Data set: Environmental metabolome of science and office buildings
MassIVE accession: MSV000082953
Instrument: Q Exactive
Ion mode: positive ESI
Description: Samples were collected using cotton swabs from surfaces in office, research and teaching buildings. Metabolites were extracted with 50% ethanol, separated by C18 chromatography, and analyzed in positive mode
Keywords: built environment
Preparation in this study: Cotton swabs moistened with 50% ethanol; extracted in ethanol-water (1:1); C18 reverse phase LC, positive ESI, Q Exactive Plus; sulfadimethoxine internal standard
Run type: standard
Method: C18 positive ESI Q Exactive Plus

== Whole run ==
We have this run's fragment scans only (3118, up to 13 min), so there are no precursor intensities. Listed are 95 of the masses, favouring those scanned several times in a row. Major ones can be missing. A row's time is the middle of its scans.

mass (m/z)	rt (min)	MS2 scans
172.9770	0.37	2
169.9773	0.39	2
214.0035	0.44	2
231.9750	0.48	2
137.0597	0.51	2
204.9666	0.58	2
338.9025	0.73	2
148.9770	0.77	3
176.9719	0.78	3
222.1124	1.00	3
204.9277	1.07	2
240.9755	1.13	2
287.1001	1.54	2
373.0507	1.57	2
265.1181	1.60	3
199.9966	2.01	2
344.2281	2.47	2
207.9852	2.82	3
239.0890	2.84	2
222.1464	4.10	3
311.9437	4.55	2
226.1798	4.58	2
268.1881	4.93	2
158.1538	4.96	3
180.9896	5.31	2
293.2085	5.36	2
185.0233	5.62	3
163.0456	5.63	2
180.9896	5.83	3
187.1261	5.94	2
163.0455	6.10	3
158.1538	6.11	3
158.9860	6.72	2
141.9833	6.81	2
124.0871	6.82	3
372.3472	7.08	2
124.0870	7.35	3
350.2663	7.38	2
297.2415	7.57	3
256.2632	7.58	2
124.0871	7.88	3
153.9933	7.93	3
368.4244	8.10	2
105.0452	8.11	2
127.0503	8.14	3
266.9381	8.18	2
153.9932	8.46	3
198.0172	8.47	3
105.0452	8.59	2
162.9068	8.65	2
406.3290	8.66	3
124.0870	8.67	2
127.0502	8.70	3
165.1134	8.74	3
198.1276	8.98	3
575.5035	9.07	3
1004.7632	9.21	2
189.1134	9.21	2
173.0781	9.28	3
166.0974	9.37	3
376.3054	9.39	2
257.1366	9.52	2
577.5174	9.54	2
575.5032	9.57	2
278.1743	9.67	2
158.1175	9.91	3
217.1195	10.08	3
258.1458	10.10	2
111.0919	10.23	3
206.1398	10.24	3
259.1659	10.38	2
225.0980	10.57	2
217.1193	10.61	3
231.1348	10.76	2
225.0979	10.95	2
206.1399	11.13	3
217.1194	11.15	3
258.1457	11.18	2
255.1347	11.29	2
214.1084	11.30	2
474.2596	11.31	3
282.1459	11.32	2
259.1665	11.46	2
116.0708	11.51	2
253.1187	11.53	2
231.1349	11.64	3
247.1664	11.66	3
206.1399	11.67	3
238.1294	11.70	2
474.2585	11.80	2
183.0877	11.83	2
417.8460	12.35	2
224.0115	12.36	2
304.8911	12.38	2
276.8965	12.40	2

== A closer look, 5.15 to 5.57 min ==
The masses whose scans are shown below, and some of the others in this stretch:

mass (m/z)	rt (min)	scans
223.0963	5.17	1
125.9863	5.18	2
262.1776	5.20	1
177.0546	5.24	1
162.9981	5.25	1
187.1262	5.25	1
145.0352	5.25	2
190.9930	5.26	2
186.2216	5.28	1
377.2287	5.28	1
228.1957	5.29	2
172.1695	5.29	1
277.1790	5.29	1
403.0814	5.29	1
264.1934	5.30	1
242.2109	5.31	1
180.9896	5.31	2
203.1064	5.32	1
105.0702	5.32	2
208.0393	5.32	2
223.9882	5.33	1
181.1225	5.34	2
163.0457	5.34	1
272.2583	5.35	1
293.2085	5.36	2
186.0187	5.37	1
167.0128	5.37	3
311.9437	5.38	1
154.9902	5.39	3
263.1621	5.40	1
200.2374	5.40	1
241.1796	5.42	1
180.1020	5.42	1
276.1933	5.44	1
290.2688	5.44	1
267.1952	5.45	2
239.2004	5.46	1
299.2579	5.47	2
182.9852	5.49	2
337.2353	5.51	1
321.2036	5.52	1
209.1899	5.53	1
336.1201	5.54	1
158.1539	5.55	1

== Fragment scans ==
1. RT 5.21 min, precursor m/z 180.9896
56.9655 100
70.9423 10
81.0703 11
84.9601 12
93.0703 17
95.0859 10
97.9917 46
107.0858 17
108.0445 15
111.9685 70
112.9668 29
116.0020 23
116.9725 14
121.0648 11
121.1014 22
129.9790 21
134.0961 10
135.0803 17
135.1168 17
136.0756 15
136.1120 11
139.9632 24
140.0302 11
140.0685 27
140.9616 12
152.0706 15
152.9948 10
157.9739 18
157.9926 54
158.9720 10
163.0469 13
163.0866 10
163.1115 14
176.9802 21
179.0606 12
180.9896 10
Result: Likely calcium adduct ion: CaC3H6N2O3Na+.

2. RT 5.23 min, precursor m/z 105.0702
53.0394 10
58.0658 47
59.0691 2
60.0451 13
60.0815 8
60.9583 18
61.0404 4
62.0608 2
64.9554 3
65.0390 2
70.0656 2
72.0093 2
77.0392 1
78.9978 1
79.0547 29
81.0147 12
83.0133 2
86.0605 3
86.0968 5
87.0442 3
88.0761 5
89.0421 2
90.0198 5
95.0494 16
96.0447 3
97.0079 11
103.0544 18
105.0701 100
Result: Tentative composition C8H9+.

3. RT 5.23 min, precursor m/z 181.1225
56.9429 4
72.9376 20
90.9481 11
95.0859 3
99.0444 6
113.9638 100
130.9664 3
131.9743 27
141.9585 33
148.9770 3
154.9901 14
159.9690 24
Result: Tentative composition C11H17O2+. A better scan would help confirm this. Much of the strong signal is not assigned to this ion.

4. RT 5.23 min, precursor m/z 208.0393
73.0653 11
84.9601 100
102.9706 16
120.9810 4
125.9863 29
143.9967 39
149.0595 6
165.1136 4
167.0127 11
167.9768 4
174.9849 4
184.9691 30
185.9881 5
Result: Likely calcium adduct ion: CaC7H10N3O2+.

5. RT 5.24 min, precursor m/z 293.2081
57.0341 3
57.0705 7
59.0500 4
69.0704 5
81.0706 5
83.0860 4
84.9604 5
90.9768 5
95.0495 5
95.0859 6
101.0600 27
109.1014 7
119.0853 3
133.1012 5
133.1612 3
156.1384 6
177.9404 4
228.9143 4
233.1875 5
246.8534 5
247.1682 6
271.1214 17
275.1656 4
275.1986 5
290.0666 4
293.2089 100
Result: Tentative composition C16H30NaO3+. Another ion of the same compound would help confirm this.
Assigned peaks:
57.0341 C3H5O+
57.0705 C4H9+
59.0500 C3H7O+
69.0704 C5H9+
81.0706 C6H9+
83.0860 C6H11+
95.0495 C6H7O+
95.0859 C7H11+
101.0600 C5H9O2+
109.1014 C8H13+
119.0853 C9H11+
133.1012 C10H13+
233.1875 C14H26NaO+ (loss of C2H4O2)
247.1682 C14H24NaO2+ (loss of C2H6O)
275.1986 C16H28NaO2+ (loss of H2O)
293.2089 C16H30NaO3+ precursor

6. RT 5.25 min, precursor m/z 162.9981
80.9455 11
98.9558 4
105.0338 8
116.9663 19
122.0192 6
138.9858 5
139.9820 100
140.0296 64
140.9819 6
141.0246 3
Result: Reads as inorganic or metal-containing ion.

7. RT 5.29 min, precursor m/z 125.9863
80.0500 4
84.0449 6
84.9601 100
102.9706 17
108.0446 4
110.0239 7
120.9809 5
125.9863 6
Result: Likely calcium adduct ion: CaC3H4NO2+.

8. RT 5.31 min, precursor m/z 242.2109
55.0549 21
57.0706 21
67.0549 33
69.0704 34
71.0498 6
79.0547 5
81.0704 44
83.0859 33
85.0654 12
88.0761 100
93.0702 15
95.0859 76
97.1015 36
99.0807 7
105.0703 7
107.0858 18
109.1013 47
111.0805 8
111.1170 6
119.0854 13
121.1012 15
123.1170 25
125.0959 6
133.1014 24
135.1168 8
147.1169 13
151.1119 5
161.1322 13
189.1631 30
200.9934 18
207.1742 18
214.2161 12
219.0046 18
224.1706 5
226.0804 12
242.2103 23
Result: Composition C14H28NO2+; not identified further.
Assigned peaks:
55.0549 C4H7+
57.0706 C4H9+
67.0549 C5H7+
69.0704 C5H9+
71.0498 C4H7O+
79.0547 C6H7+
81.0704 C6H9+
83.0859 C6H11+
85.0654 C5H9O+
93.0702 C7H9+
95.0859 C7H11+
97.1015 C7H13+
99.0807 C6H11O+
105.0703 C8H9+
107.0858 C8H11+
109.1013 C8H13+
111.0805 C7H11O+
111.1170 C8H15+
119.0854 C9H11+
121.1012 C9H13+
123.1170 C9H15+
125.0959 C8H13O+
133.1014 C10H13+
147.1169 C11H15+
161.1322 C12H17+
207.1742 C14H23O+ (loss of H2O + NH3)
214.2161 C13H28NO+ (loss of CO)
242.2103 C14H28NO2+ precursor

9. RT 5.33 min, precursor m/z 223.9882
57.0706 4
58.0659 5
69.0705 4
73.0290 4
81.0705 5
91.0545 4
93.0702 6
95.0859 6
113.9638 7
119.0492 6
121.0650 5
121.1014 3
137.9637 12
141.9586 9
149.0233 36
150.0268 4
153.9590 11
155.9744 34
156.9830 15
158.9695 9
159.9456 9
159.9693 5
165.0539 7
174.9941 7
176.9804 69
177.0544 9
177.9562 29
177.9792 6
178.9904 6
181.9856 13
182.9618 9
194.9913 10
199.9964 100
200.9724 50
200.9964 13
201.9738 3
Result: Reads as inorganic or metal-containing ion.

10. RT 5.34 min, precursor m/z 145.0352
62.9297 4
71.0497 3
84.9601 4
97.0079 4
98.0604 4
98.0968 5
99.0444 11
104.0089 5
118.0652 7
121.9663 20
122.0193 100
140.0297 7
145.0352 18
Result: Unknown.

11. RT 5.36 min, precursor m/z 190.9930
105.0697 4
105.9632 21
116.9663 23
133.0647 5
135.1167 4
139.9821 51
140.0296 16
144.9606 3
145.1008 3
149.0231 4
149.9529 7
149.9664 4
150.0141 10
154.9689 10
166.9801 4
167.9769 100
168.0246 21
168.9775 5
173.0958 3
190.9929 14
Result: Reads as inorganic or metal-containing ion.

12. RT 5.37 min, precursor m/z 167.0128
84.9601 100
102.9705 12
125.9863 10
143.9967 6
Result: Reads as inorganic or metal-containing ion.

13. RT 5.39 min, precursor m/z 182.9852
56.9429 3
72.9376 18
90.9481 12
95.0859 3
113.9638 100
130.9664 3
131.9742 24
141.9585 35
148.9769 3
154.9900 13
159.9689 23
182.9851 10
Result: Reads as inorganic or metal-containing ion.

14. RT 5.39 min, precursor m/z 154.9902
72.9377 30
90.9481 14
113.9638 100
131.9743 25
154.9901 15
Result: Reads as inorganic or metal-containing ion.

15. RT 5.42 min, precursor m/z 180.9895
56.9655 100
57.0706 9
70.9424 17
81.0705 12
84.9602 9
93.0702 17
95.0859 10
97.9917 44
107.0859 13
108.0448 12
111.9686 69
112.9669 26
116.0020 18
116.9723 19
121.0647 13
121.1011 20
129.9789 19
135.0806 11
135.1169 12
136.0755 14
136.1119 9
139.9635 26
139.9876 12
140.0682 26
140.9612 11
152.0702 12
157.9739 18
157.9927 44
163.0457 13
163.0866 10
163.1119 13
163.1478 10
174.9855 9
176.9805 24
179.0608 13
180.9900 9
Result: Likely calcium adduct ion: CaC3H6N2O3Na+.

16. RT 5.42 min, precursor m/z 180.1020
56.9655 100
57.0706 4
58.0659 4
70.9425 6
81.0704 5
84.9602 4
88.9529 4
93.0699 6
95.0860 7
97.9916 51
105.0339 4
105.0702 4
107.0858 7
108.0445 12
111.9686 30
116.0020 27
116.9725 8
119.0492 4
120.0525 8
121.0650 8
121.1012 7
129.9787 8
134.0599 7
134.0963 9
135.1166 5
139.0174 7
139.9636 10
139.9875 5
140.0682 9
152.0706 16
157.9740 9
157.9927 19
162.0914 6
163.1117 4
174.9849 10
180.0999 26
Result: Tentative composition C10H14NO2+. Much of the strong signal is not assigned to this ion.

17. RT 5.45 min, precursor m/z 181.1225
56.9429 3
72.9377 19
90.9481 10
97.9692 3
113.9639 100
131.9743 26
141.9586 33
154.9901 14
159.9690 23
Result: Tentative composition C11H17O2+. A better scan would help confirm this. Much of the strong signal is not assigned to this ion.

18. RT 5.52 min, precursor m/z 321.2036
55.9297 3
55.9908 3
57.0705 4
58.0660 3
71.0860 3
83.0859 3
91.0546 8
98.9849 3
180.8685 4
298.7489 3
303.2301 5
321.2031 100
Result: Composition C17H30NaO4+; not identified further. Another ion of the same compound would help confirm this.
Assigned peaks:
57.0705 C4H9+
71.0860 C5H11+
83.0859 C6H11+
91.0546 C7H7+
321.2031 C17H30NaO4+ precursor

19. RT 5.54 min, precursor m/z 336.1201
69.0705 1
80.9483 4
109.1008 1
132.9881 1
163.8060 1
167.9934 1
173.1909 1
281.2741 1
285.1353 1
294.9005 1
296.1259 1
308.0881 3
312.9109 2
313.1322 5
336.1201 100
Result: Composition C18H19NNaO4+; not identified further. Another ion of the same compound would help confirm this.

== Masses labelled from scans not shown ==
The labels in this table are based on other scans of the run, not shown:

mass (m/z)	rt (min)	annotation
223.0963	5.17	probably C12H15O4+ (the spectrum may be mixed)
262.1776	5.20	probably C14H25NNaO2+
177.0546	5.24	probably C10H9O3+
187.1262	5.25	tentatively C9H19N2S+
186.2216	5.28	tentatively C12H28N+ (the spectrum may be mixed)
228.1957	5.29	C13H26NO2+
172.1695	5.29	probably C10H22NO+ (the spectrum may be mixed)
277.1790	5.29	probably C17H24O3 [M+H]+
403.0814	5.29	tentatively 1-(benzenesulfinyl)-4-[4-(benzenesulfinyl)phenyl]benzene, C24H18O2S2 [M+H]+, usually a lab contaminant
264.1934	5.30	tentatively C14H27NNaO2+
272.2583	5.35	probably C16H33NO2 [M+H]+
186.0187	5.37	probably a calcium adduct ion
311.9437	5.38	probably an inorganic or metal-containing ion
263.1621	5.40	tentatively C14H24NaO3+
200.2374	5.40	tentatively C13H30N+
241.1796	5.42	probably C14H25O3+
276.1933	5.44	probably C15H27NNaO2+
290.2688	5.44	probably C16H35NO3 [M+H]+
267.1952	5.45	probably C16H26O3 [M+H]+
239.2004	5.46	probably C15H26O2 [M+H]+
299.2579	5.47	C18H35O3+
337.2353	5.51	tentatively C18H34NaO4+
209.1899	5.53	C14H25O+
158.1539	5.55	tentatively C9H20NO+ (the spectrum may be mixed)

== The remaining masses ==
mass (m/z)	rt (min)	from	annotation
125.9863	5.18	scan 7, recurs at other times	probably a calcium adduct ion (perhaps background, or a peak's tail)
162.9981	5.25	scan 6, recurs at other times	probably an inorganic or metal-containing ion (perhaps background, or a peak's tail)
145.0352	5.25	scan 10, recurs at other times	no label (perhaps background, or a peak's tail)
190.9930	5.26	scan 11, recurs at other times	probably an inorganic or metal-containing ion (perhaps background, or a peak's tail)
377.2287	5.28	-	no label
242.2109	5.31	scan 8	C14H28NO2+
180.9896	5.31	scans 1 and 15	probably a calcium adduct ion
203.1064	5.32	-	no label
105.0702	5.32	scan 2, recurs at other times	tentatively C8H9+ (perhaps background, or a peak's tail)
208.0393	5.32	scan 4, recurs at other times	probably a calcium adduct ion (perhaps background, or a peak's tail)
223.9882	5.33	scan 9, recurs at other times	probably an inorganic or metal-containing ion (perhaps background, or a peak's tail)
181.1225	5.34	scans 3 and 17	tentatively C11H17O2+ (the spectrum may be mixed)
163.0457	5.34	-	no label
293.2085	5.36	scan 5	tentatively C16H30NaO3+
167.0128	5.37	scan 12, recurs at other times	probably an inorganic or metal-containing ion (perhaps background, or a peak's tail)
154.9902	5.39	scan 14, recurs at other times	probably an inorganic or metal-containing ion (perhaps background, or a peak's tail)
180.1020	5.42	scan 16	tentatively C10H14NO2+ (the spectrum may be mixed)
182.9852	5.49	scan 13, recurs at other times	probably an inorganic or metal-containing ion (perhaps background, or a peak's tail)
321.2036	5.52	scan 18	probably C17H30NaO4+
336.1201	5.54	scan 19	probably C18H19NNaO4+